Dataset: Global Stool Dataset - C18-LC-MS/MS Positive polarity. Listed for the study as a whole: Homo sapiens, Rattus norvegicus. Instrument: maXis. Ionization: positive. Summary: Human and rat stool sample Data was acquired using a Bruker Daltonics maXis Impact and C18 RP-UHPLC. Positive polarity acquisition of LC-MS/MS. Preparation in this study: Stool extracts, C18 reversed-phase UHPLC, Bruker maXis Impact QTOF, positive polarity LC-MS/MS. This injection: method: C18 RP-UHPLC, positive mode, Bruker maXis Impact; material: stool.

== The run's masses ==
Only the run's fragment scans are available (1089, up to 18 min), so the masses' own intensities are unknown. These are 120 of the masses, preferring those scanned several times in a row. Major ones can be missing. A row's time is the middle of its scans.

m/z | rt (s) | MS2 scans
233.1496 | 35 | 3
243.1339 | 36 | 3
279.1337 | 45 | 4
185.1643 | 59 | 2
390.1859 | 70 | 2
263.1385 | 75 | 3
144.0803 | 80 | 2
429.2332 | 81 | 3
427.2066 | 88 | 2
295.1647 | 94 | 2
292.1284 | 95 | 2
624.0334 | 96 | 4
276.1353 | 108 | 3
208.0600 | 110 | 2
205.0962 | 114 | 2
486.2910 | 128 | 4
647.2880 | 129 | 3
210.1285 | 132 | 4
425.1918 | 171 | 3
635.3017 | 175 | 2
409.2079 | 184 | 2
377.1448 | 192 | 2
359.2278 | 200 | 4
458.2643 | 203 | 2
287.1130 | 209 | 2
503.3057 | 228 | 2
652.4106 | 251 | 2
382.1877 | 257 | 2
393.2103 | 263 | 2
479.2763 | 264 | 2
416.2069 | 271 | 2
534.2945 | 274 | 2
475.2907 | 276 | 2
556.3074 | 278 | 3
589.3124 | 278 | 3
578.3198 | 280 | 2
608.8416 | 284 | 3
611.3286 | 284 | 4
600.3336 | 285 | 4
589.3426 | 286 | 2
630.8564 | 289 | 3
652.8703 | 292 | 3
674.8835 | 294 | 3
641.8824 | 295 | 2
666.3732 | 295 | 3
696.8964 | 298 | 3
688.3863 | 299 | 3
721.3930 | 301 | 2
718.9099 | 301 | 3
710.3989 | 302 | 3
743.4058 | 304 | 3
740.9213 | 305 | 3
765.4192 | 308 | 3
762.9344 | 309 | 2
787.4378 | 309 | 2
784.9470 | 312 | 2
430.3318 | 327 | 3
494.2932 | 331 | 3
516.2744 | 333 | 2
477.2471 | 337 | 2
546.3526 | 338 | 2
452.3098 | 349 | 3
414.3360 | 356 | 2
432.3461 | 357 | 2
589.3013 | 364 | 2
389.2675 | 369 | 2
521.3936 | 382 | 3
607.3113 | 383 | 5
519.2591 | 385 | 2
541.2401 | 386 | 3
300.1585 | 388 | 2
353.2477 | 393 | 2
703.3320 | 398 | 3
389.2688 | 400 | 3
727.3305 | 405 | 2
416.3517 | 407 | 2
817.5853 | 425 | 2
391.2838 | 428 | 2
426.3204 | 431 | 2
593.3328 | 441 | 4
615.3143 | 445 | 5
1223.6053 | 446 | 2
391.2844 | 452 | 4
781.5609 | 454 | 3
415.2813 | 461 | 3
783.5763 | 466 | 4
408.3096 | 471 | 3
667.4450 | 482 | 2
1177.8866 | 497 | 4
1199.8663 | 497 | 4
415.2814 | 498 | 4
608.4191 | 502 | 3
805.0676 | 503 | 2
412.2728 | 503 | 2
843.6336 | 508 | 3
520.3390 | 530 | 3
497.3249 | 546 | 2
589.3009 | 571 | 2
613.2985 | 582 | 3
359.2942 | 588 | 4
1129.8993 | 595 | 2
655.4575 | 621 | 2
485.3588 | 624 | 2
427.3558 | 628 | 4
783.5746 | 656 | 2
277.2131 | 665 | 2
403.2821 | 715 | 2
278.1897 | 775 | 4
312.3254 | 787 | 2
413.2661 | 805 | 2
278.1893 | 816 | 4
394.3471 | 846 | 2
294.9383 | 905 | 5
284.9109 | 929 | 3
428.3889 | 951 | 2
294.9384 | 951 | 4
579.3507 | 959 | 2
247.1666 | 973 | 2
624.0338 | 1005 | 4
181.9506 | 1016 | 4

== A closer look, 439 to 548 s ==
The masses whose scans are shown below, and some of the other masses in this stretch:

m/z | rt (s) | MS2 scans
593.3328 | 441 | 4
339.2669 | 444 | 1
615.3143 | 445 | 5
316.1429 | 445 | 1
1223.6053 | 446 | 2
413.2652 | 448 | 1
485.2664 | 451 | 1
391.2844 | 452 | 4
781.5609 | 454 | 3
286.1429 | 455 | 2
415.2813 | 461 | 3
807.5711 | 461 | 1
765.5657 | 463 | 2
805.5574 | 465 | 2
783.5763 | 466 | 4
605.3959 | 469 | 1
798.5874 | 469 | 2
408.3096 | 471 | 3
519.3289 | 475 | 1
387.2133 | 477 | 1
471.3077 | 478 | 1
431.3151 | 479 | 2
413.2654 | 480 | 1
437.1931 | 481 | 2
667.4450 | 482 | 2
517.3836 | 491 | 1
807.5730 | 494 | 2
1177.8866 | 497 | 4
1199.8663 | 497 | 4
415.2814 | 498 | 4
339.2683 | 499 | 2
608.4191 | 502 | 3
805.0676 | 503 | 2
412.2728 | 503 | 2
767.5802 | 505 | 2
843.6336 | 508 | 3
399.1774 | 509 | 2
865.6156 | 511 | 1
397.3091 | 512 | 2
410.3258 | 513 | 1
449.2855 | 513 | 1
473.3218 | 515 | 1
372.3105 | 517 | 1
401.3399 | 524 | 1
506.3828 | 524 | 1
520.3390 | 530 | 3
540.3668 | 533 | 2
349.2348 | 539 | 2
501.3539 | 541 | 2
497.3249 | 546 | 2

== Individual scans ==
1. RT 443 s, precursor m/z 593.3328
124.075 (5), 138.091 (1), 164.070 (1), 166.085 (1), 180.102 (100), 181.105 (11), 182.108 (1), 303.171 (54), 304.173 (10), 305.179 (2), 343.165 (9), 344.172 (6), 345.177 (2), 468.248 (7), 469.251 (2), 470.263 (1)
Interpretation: [M+H]+ of C33H44N4O6; best candidate, uncertain: Urobilinogen, CCC1=C(C)C(Cc2[nH]c(Cc3[nH]c(CC4NC(=O)C(C)=C4CC)c(C)c3CCC(=O)O)c(CCC(=O)O)c2C)NC1=O. Estimated probability 0.65.
Peaks:
  m/z 468.248 C26H34N3O5+
  m/z 343.165 C19H23N2O4+
  m/z 303.171 C17H23N2O3+
  m/z 180.102 C10H14NO2+
  m/z 124.075 C7H10NO+
Structure candidates for C33H44N4O6 [M+H]+, most likely first:
  65% Urobilinogen, CCC1=C(C)C(Cc2[nH]c(Cc3[nH]c(CC4NC(=O)C(C)=C4CC)c(C)c3CCC(=O)O)c(CCC(=O)O)c2C)NC1=O
  6% CCC1=C(C)C(Cc2[nH]c(Cc3[nH]c(CC4NC(=O)C(CC)=C4C)c(C)c3CCC(=O)O)c(CCC(=O)O)c2C)NC1=O
  29% something else

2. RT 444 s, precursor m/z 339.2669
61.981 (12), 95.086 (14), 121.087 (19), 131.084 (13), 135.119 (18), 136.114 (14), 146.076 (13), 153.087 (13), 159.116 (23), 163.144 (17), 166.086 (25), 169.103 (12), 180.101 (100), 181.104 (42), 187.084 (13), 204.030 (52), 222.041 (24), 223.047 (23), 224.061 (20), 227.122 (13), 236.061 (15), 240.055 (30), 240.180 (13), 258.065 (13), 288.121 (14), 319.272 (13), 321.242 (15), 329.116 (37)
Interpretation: By mass alone: 163.144 C7H19N2O2+, 159.116 C12H15+.

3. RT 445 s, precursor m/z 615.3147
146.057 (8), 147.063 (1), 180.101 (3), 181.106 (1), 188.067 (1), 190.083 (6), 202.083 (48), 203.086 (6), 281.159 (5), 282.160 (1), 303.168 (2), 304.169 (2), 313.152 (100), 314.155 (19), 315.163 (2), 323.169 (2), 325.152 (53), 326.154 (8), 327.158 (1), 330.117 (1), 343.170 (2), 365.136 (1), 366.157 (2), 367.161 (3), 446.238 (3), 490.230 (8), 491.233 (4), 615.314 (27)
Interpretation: Comes out with scan 1, and the two masses fit one molecule, C33H44N4O6, as [M+H]+ there and [M+Na]+ here. Likely Urobilinogen, CCC1=C(C)C(Cc2[nH]c(Cc3[nH]c(CC4NC(=O)C(C)=C4CC)c(C)c3CCC(=O)O)c(CCC(=O)O)c2C)NC1=O (C33H44N4O6, [M+Na]+). Estimated probability 0.72. Likely class: Tetrapyrroles and derivatives.
Peaks:
  m/z 615.314 precursor
  m/z 202.083 C10H13NNaO2+
  m/z 190.083 C9H13NNaO2+
  m/z 146.057 C7H9NNaO+
Structure candidates for C33H44N4O6 [M+Na]+, most likely first:
  72% Urobilinogen, CCC1=C(C)C(Cc2[nH]c(Cc3[nH]c(CC4NC(=O)C(C)=C4CC)c(C)c3CCC(=O)O)c(CCC(=O)O)c2C)NC1=O
  8% CCC1=C(C)C(Cc2[nH]c(Cc3[nH]c(CC4NC(=O)C(CC)=C4C)c(C)c3CCC(=O)O)c(CCC(=O)O)c2C)NC1=O
  20% something else

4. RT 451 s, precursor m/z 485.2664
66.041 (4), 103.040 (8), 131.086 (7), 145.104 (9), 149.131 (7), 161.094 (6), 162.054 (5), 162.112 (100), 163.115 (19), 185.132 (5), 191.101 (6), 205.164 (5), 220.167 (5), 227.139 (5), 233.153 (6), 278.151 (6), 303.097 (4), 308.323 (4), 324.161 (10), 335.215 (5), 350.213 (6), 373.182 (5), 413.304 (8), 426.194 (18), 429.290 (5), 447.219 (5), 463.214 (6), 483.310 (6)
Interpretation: Neutral losses: C3H9N to 426.194. By mass alone: 162.112 C7H16NO3+, 149.131 C11H17+, 131.086 C10H11+.

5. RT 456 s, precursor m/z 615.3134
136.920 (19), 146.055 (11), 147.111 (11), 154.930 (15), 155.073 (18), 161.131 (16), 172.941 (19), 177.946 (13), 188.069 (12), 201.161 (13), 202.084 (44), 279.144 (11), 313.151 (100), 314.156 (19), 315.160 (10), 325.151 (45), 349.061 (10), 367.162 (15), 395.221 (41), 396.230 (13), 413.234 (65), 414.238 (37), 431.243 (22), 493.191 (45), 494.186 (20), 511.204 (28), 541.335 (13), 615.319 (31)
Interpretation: This mass peaks at the same time as that of scan 1, and the two masses fit one molecule, C33H44N4O6, as [M+H]+ there and [M+Na]+ here. So this ion is probably C33H44N4NaO6+.
Peaks:
  m/z 615.319 precursor
  m/z 315.160 C20H19N4+
  m/z 188.069 C11H10NO2+
  m/z 155.073 C11H9N+•
  m/z 146.055 C4H8N3O3+
Structure candidates for C33H44N4O6 [M+Na]+, most likely first:
  47% Urobilinogen, CCC1=C(C)C(Cc2[nH]c(Cc3[nH]c(CC4NC(=O)C(C)=C4CC)c(C)c3CCC(=O)O)c(CCC(=O)O)c2C)NC1=O
  53% something else

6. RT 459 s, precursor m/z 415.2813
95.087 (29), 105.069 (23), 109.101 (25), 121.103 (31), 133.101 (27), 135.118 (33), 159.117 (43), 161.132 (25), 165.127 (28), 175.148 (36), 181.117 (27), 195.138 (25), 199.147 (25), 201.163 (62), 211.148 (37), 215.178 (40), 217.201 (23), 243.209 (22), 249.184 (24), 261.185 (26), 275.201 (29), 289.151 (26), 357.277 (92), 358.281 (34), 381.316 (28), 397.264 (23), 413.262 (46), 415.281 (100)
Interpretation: Tentatively ChenoDeoxyCholic acid, CC(CCC(=O)O)C1CCC2C3C(O)CC4CC(O)CCC4(C)C3CCC12C or a related isomer (C24H40O4, [M+Na]+). Estimated probability 0.66.
Peaks:
  m/z 415.281 precursor
  m/z 275.201 C18H27O2+
  m/z 261.185 C17H25O2+
  m/z 249.184 C16H25O2+
  m/z 215.178 C16H23+
  m/z 211.148 C16H19+
  m/z 201.163 C15H21+
  m/z 199.147 C15H19+
  m/z 195.138 C12H19O2+
  m/z 175.148 C13H19+
  m/z 165.127 C11H17O+
  m/z 161.132 C12H17+
  m/z 159.117 C12H15+
  m/z 133.101 C10H13+
  m/z 109.101 C8H13+
  m/z 105.069 C8H9+

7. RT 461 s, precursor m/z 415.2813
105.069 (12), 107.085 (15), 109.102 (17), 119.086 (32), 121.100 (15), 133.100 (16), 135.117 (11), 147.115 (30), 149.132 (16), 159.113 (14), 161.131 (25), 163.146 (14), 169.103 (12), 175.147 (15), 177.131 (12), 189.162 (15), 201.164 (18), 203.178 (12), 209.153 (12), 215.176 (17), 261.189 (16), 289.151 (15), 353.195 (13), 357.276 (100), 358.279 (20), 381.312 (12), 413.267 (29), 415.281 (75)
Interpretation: [M+Na]+ of C24H40O4; probably ChenoDeoxyCholic acid, CC(CCC(=O)O)C1CCC2C3C(O)CC4CC(O)CCC4(C)C3CCC12C or a near isomer.

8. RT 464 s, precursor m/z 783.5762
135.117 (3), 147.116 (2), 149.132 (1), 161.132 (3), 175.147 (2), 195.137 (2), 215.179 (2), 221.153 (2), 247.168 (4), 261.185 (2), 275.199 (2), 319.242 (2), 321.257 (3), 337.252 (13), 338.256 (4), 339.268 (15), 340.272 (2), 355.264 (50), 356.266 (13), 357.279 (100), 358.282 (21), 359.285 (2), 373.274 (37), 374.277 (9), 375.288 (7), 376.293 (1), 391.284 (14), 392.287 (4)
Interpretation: Tentatively CC(CCC(=O)O)C1CCC2C3C(O)CC4CC(OC(=O)CCC(C)C5CCC6C7C(O)CC8CC(O)CCC8(C)C7CC(O)C56C)CCC4(C)C3CCC12C or a related isomer (C48H78O8, [M+H]+). Estimated probability 0.52.
Peaks:
  m/z 391.284 C24H39O4+
  m/z 375.288 C24H39O3+
  m/z 373.274 C24H37O3+
  m/z 357.279 C24H37O2+
  m/z 355.264 C24H35O2+
  m/z 339.268 C24H35O+
  m/z 337.252 C24H33O+
Structure candidates for C48H78O8 [M+H]+, most likely first:
  26% CC(CCC(=O)O)C1CCC2C3C(O)CC4CC(OC(=O)CCC(C)C5CCC6C7C(O)CC8CC(O)CCC8(C)C7CC(O)C56C)CCC4(C)C3CCC12C
  10% CC(CCC(=O)OC1CCC2(C)C(C1)CC(O)C1C2CC(O)C2(C)C(C(C)CCC(=O)O)CCC12)C1CCC2C3CCC4CC(O)CCC4(C)C3CC(O)C12C
  7% CC(CCC(=O)OC1CCC2(C)C(C1)CC(O)C1C2CC(O)C2(C)C(C(C)CCC(=O)O)CCC12)C1CCC2C3C(O)CC4CC(O)CCC4(C)C3CCC12C
  57% something else

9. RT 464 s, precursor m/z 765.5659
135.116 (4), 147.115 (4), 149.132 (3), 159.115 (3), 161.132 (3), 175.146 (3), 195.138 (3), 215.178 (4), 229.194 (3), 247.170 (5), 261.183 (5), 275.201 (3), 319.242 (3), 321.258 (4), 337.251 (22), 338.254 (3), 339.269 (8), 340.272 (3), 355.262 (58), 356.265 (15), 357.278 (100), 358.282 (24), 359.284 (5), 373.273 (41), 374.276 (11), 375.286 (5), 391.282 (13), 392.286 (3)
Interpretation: Comes out with scan 8, and the two masses fit one molecule, C48H78O8, as [M+H]+ there and [M+H-H2O]+ here. The ion is then C48H77O7+.
Peaks:
  m/z 391.282 C24H39O4+
  m/z 375.286 C24H39O3+
  m/z 373.273 C24H37O3+
  m/z 357.278 C24H37O2+
  m/z 355.262 C24H35O2+
  m/z 337.251 C24H33O+
  m/z 321.258 C24H33+
  m/z 261.183 C17H25O2+
  m/z 247.170 C16H23O2+
  m/z 135.116 C10H15+

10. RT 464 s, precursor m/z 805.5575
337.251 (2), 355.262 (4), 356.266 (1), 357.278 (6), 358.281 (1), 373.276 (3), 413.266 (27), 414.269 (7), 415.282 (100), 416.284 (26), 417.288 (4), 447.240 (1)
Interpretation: Comes out with scan 8, and the two masses fit one molecule, C48H78O8, as [M+H]+ there and [M+Na]+ here. So this ion is probably C48H78NaO8+.
Peaks:
  m/z 357.278 C24H37O2+
  m/z 355.262 C24H35O2+
Structure candidates for C48H78O8 [M+Na]+, most likely first:
  13% CC(CCC(=O)OC1CCC2(C)C(C1)CC(O)C1C2CC(O)C2(C)C(C(C)CCC(=O)O)CCC12)C1CCC2C3CCC4CC(O)CCC4(C)C3CC(O)C12C
  11% CC(CCC(=O)OC1CCC2(C)C(C1)CC(O)C1C2CC(O)C2(C)C(C(C)CCC(=O)O)CCC12)C1CCC2C3C(O)CC4CC(O)CCC4(C)C3CCC12C
  76% something else

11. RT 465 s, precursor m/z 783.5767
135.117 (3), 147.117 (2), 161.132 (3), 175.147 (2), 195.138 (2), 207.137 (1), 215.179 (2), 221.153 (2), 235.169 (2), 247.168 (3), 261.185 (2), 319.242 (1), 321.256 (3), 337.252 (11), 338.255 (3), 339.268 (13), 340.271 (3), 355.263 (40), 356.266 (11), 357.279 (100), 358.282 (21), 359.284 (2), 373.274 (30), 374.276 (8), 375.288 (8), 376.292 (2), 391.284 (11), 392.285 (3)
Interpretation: Tentatively CC(CCC(=O)O)C1CCC2C3C(O)CC4CC(OC(=O)CCC(C)C5CCC6C7C(O)CC8CC(O)CCC8(C)C7CC(O)C56C)CCC4(C)C3CCC12C or a related isomer (C48H78O8, [M+H]+). Estimated probability 0.52.
Peaks:
  m/z 391.284 C24H39O4+
  m/z 375.288 C24H39O3+
  m/z 373.274 C24H37O3+
  m/z 357.279 C24H37O2+
  m/z 355.263 C24H35O2+
  m/z 339.268 C24H35O+
  m/z 337.252 C24H33O+
Structure candidates for C48H78O8 [M+H]+, most likely first:
  26% CC(CCC(=O)O)C1CCC2C3C(O)CC4CC(OC(=O)CCC(C)C5CCC6C7C(O)CC8CC(O)CCC8(C)C7CC(O)C56C)CCC4(C)C3CCC12C
  10% CC(CCC(=O)OC1CCC2(C)C(C1)CC(O)C1C2CC(O)C2(C)C(C(C)CCC(=O)O)CCC12)C1CCC2C3CCC4CC(O)CCC4(C)C3CC(O)C12C
  7% CC(CCC(=O)OC1CCC2(C)C(C1)CC(O)C1C2CC(O)C2(C)C(C(C)CCC(=O)O)CCC12)C1CCC2C3C(O)CC4CC(O)CCC4(C)C3CCC12C
  57% something else

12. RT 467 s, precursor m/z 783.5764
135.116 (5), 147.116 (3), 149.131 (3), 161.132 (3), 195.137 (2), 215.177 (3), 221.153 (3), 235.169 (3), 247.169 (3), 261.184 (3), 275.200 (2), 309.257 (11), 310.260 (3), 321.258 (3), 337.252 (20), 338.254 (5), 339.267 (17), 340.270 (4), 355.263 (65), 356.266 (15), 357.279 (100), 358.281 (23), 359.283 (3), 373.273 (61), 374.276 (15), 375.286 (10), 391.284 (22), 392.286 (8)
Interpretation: Tentatively CC(CCC(=O)O)C1CCC2C3C(O)CC4CC(OC(=O)CCC(C)C5CCC6C7C(O)CC8CC(O)CCC8(C)C7CC(O)C56C)CCC4(C)C3CCC12C or a related isomer (C48H78O8, [M+H]+). Estimated probability 0.51.
Peaks:
  m/z 391.284 C24H39O4+
  m/z 375.286 C24H39O3+
  m/z 373.273 C24H37O3+
  m/z 357.279 C24H37O2+
  m/z 355.263 C24H35O2+
  m/z 339.267 C24H35O+
  m/z 337.252 C24H33O+
  m/z 309.257 C23H33+
  m/z 135.116 C10H15+
Structure candidates for C48H78O8 [M+H]+, most likely first:
  26% CC(CCC(=O)O)C1CCC2C3C(O)CC4CC(OC(=O)CCC(C)C5CCC6C7C(O)CC8CC(O)CCC8(C)C7CC(O)C56C)CCC4(C)C3CCC12C
  10% CC(CCC(=O)OC1CCC2(C)C(C1)CC(O)C1C2CC(O)C2(C)C(C(C)CCC(=O)O)CCC12)C1CCC2C3CCC4CC(O)CCC4(C)C3CC(O)C12C
  7% CC(CCC(=O)OC1CCC2(C)C(C1)CC(O)C1C2CC(O)C2(C)C(C(C)CCC(=O)O)CCC12)C1CCC2C3C(O)CC4CC(O)CCC4(C)C3CCC12C
  57% something else

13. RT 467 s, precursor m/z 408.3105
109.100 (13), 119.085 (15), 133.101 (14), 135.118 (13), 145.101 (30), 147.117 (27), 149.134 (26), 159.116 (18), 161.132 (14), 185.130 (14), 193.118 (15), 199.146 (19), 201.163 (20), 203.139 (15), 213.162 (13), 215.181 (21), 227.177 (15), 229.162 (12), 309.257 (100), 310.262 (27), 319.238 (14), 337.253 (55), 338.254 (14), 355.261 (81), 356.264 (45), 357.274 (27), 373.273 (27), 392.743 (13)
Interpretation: [M+NH4]+ of C24H38O4; best candidate, uncertain: 12-Ketolithocholic acid, CC(CCC(=O)O)C1CCC2C3CCC4CC(O)CCC4(C)C3CC(=O)C12C. Estimated probability 0.56.
Peaks:
  m/z 373.273 C24H37O3+
  m/z 355.261 C24H35O2+
  m/z 337.253 C24H33O+
  m/z 309.257 C23H33+
  m/z 213.162 C16H21+
  m/z 201.163 C15H21+
  m/z 161.132 C12H17+
  m/z 159.116 C12H15+
  m/z 145.101 C11H13+
  m/z 133.101 C10H13+
  m/z 119.085 C9H11+
Structure candidates for C24H38O4 [M+NH4]+, most likely first:
  56% 12-Ketolithocholic acid, CC(CCC(=O)O)C1CCC2C3CCC4CC(O)CCC4(C)C3CC(=O)C12C
  6% 7beta-Hydroxy-12-oxo-5beta-cholan-24-oic Acid, CC(CCC(=O)O)C1CCC2C3C(O)CC4CCCCC4(C)C3CC(=O)C12C
  6% 7alpha-hydroxy-3-oxo-5beta-cholan-24-oate, CC(CCC(=O)O)C1CCC2C3C(O)CC4CC(=O)CCC4(C)C3CCC12C
  32% something else

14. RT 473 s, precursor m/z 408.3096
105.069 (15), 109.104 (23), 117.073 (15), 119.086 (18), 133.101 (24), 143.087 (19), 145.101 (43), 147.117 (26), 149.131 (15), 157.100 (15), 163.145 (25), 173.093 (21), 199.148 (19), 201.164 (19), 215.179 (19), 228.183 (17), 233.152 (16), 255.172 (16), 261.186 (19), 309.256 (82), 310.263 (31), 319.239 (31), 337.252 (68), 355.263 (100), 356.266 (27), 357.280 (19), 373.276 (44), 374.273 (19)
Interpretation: [M+NH4]+ of C24H38O4; best candidate, uncertain: 12-Ketolithocholic acid, CC(CCC(=O)O)C1CCC2C3CCC4CC(O)CCC4(C)C3CC(=O)C12C. Estimated probability 0.54.
Peaks:
  m/z 355.263 C24H35O2+
  m/z 337.252 C24H33O+
  m/z 319.239 C24H31+
  m/z 310.263 C23H34+•
  m/z 309.256 C23H33+
  m/z 233.152 C15H21O2+
  m/z 215.179 C16H23+
  m/z 201.164 C15H21+
  m/z 199.148 C15H19+
  m/z 157.100 C12H13+
  m/z 149.131 C11H17+
  m/z 147.117 C11H15+
  m/z 145.101 C11H13+
  m/z 133.101 C10H13+
  m/z 119.086 C9H11+
  m/z 105.069 C8H9+
Structure candidates for C24H38O4 [M+NH4]+, most likely first:
  54% 12-Ketolithocholic acid, CC(CCC(=O)O)C1CCC2C3CCC4CC(O)CCC4(C)C3CC(=O)C12C
  7% 7beta-Hydroxy-12-oxo-5beta-cholan-24-oic Acid, CC(CCC(=O)O)C1CCC2C3C(O)CC4CCCCC4(C)C3CC(=O)C12C
  6% 3a,7k-chenodeoxy-cholic-acid, CC(CCC(=O)O)C1CCC2C3C(=O)CC4CC(O)CCC4(C)C3CCC12C
  33% something else

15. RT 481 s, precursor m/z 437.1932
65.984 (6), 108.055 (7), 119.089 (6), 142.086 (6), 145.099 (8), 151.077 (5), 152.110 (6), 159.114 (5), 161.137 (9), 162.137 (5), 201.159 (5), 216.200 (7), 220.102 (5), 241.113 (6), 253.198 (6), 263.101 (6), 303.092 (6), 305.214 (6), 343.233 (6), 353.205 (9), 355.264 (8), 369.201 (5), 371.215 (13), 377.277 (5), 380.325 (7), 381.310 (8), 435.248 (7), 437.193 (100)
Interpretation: Tentative composition C24H30NaO6+. A better scan would help confirm this.

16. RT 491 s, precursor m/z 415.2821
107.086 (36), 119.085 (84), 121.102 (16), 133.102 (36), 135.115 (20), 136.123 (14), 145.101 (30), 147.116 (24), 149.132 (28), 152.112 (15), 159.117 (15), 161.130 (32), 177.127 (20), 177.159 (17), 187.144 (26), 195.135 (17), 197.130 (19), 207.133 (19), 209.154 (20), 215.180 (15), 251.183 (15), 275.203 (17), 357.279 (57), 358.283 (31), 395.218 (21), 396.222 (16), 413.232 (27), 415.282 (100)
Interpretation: Likely formula C24H40O4 ([M+Na]+, ion C24H40NaO4+). Estimated probability 0.83.
Peaks:
  m/z 415.282 precursor
  m/z 357.279 C24H37O2+
  m/z 209.154 C13H21O2+
  m/z 195.135 C10H20NaO2+
  m/z 177.127 C12H17O+
  m/z 159.117 C12H15+
  m/z 149.132 C11H17+
  m/z 147.116 C11H15+
  m/z 145.101 C11H13+
  m/z 119.085 C9H11+
  m/z 107.086 C8H11+
Structure candidates for C24H40O4 [M+Na]+, most likely first:
  7% Hyodeoxycholic acid, CC(CCC(=O)O)C1CCC2C3CC(O)C4CC(O)CCC4(C)C3CCC12C
  4% Deoxycholic acid, CC(CCC(=O)O)C1CCC2C3CCC4CC(O)CCC4(C)C3CC(O)C12C
  4% ChenoDeoxyCholic acid, CC(CCC(=O)O)C1CCC2C3C(O)CC4CC(O)CCC4(C)C3CCC12C
  85% something else

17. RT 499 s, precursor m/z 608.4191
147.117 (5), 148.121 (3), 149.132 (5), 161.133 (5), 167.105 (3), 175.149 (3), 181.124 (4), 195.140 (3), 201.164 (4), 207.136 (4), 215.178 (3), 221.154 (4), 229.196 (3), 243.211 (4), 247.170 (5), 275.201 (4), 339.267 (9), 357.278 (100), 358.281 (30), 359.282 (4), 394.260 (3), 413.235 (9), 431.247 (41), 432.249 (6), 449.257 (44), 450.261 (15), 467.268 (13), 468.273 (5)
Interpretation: By mass alone: 149.132 C11H17+, 147.117 C11H15+.

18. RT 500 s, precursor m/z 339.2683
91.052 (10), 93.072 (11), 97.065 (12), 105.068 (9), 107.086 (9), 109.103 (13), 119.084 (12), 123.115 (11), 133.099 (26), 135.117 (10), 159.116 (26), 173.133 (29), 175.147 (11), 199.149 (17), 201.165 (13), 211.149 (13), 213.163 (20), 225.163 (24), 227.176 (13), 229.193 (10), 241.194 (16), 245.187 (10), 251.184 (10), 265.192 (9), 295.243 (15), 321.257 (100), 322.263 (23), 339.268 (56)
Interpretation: Tentative composition C24H35O+.

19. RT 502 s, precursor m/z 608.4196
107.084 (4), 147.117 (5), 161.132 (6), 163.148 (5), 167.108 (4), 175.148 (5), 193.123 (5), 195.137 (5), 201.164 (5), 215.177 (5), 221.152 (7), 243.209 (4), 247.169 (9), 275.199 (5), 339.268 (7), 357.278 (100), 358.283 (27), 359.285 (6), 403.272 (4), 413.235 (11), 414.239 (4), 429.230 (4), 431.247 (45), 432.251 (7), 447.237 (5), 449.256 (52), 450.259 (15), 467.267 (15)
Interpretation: By mass alone: 161.132 C12H17+, 147.117 C11H15+.

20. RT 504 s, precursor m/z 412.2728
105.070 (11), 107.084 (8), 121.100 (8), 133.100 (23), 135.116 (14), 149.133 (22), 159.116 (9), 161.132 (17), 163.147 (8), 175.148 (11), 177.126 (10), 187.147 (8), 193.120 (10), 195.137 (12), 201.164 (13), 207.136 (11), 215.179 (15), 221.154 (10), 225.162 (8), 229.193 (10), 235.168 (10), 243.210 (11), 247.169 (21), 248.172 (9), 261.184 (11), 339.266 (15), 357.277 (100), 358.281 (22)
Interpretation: By mass alone: 161.132 C12H17+, 159.116 C12H15+, 149.133 C11H17+, 135.116 C10H15+, 133.100 C10H13+, 121.100 C9H13+, 105.070 C8H9+.

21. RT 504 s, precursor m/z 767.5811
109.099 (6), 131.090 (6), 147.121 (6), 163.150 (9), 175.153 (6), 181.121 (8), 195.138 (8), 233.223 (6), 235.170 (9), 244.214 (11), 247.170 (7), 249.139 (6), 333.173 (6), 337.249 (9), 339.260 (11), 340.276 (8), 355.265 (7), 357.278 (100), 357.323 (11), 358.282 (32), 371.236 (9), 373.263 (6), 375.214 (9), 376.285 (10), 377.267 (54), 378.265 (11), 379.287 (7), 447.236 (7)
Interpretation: Tentatively CC(CCC(=O)OC1CCC2(C)C(CCC3C2CC(O)C2(C)C(C(C)CCC(=O)O)CCC32)C1)C1CCC2C3CCC4CC(O)CCC4(C)C3CC(O)C12C or a related isomer (C48H78O7, [M+H]+). Estimated probability 0.50. Likely class: Steroids and steroid derivatives.
Peaks:
  m/z 447.236 C25H35O7+
  m/z 377.267 C23H37O4+
  m/z 375.214 C22H31O5+
  m/z 371.236 C27H31O+
  m/z 357.278 C24H37O2+
  m/z 247.170 C16H23O2+
  m/z 235.170 C15H23O2+
  m/z 195.138 C12H19O2+

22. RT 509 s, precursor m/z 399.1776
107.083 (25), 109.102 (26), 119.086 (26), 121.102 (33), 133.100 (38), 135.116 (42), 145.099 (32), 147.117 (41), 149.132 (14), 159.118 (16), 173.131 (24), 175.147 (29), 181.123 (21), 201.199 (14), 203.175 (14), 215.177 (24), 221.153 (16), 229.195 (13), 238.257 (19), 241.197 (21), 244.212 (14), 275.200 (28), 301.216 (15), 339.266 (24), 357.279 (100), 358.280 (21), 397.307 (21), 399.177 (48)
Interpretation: Tentative composition C21H28NaO6+. Estimated probability 0.62.
Peaks:
  m/z 399.177 precursor
  m/z 275.200 C18H27O2+
  m/z 229.195 C17H25+
  m/z 221.153 C14H21O2+
  m/z 181.123 C11H17O2+
  m/z 175.147 C13H19+
  m/z 173.131 C13H17+
  m/z 149.132 C11H17+
  m/z 147.117 C11H15+
  m/z 135.116 C10H15+
  m/z 133.100 C10H13+
  m/z 119.086 C9H11+

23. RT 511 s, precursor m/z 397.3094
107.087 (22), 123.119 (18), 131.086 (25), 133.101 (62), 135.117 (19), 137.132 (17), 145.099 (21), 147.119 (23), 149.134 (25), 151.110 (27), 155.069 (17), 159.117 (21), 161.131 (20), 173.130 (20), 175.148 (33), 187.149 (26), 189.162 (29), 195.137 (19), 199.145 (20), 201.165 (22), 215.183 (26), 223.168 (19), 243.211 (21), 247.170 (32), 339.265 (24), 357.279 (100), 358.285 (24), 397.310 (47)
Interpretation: Ion formula C27H41O2+; adduct and structure open. A better scan would help confirm this. Estimated probability 0.96.
Peaks:
  m/z 397.310 precursor
  m/z 358.285 C24H38O2+•
  m/z 357.279 C24H37O2+
  m/z 247.170 C16H23O2+
  m/z 243.211 C18H27+
  m/z 223.168 C14H23O2+
  m/z 195.137 C12H19O2+
  m/z 189.162 C14H21+
  m/z 175.148 C13H19+
  m/z 161.131 C12H17+
  m/z 159.117 C12H15+
  m/z 137.132 C10H17+
  m/z 135.117 C10H15+
  m/z 133.101 C10H13+
  m/z 131.086 C10H11+

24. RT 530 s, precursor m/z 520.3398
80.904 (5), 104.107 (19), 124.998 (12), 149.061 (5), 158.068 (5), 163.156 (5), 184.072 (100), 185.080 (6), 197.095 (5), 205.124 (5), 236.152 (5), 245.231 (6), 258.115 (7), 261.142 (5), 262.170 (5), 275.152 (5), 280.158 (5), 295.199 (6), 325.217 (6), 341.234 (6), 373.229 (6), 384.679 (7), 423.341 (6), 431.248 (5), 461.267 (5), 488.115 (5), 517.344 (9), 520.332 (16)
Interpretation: Tentatively the lipid LPC 18:2 (C26H50NO7P, [M+H]+). Estimated probability 0.61.
Peaks:
  m/z 520.332 precursor
  m/z 461.267 C23H42O7P+
  m/z 197.095 C14H13O+
  m/z 185.080 C9H13O4+
  m/z 184.072 C5H15NO4P+
  m/z 104.107 C5H14NO+

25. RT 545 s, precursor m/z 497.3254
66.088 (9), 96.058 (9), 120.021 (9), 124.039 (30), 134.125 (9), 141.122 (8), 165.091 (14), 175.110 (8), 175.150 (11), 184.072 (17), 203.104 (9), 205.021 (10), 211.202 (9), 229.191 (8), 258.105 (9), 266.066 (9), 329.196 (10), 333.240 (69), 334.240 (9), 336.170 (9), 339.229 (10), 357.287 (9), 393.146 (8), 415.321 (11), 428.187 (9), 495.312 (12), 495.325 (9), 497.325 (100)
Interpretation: Tentative composition C31H45O5+.

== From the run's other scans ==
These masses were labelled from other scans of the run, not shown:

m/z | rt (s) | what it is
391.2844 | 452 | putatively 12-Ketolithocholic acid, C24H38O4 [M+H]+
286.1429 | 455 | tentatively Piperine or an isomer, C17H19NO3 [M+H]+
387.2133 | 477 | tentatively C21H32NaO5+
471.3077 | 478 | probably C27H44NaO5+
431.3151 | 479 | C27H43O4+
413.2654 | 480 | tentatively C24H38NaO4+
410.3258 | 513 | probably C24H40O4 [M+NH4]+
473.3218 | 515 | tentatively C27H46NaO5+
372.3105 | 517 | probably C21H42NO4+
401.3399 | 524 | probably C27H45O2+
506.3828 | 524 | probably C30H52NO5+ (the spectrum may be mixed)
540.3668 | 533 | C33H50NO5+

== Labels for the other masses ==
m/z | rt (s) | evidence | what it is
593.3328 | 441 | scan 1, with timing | probably [M+H]+ of the molecule that gives 615.3143 (likely Urobilinogen)
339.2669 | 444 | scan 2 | unknown
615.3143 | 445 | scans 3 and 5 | likely Urobilinogen, C33H44N4O6 [M+Na]+
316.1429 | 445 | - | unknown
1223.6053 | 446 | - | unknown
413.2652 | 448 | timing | probably [M+Na]+ of the molecule that gives 391.2844 (putatively 12-Ketolithocholic acid)
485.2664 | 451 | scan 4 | unknown
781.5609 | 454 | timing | probably [2M+H]+ of the molecule that gives 391.2844 (putatively 12-Ketolithocholic acid)
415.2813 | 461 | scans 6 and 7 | likely ChenoDeoxyCholic acid or an isomer, C24H40O4 [M+Na]+
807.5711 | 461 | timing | probably [2M+Na]+ of the molecule that gives 415.2813 (likely ChenoDeoxyCholic acid or an isomer)
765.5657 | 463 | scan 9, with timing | probably [M+H-H2O]+ of the molecule that gives 783.5763 (C48H78O8)
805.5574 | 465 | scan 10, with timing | probably [M+Na]+ of the molecule that gives 783.5763 (C48H78O8)
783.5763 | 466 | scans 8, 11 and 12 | tentatively CC(CCC(=O)O)C1CCC2C3C(O)CC4CC(OC(=O)CCC(C)C5CCC6C7C(O)CC8CC(O)CCC8(C)C7CC(O)C56C)CCC4(C)C3CCC12C or an isomer, C48H78O8 [M+H]+
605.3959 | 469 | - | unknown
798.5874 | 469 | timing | probably [2M+NH4]+ of the molecule that gives 408.3096 (tentatively 12-Ketolithocholic acid)
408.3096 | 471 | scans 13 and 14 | tentatively 12-Ketolithocholic acid, C24H38O4 [M+NH4]+
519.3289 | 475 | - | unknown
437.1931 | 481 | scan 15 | tentatively C24H30NaO6+
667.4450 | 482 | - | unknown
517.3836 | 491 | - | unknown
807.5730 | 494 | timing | probably [2M+Na]+ of the molecule that gives 415.2814 (C24H40O4)
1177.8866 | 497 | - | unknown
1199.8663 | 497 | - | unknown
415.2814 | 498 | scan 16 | probably C24H40O4 [M+Na]+
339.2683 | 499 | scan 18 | tentatively C24H35O+
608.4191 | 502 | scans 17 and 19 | unknown
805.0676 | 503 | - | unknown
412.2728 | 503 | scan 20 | unknown
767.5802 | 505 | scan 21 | tentatively CC(CCC(=O)OC1CCC2(C)C(CCC3C2CC(O)C2(C)C(C(C)CCC(=O)O)CCC32)C1)C1CCC2C3CCC4CC(O)CCC4(C)C3CC(O)C12C or an isomer, C48H78O7 [M+H]+
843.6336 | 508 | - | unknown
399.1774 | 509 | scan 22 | tentatively C21H28NaO6+
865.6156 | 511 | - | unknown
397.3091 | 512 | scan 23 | probably C27H41O2+
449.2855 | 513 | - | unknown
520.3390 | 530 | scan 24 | tentatively LPC 18:2, C26H50NO7P [M+H]+
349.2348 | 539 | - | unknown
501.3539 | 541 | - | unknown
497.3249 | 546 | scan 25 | tentatively C31H45O5+

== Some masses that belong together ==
- At 445 s, 2 masses probably come from one molecule, likely Urobilinogen (C33H44N4O6): 615.3143 [M+Na]+ and 593.3328 [M+H]+.
- At 452 s, 3 masses probably come from one molecule, putatively 12-Ketolithocholic acid (C24H38O4): 391.2844 [M+H]+, 413.2652 [M+Na]+ and 781.5609 [2M+H]+.
- At 461 s, 2 masses probably come from one molecule, likely ChenoDeoxyCholic acid or an isomer (C24H40O4): 415.2813 [M+Na]+ and 807.5711 [2M+Na]+.
- At 466 s, 3 masses probably come from one molecule, tentatively CC(CCC(=O)O)C1CCC2C3C(O)CC4CC(OC(=O)CCC(C)C5CCC6C7C(O)CC8CC(O)CCC8(C)C7CC(O)C56C)CCC4(C)C3CCC12C or an isomer (C48H78O8): 783.5763 [M+H]+, 805.5574 [M+Na]+ and 765.5657 [M+H-H2O]+.
- At 471 s, 2 masses probably come from one molecule, tentatively 12-Ketolithocholic acid (C24H38O4): 408.3096 [M+NH4]+ and 798.5874 [2M+NH4]+.
- At 498 s, 2 masses probably come from one molecule, C24H40O4: 415.2814 [M+Na]+ and 807.5730 [2M+Na]+.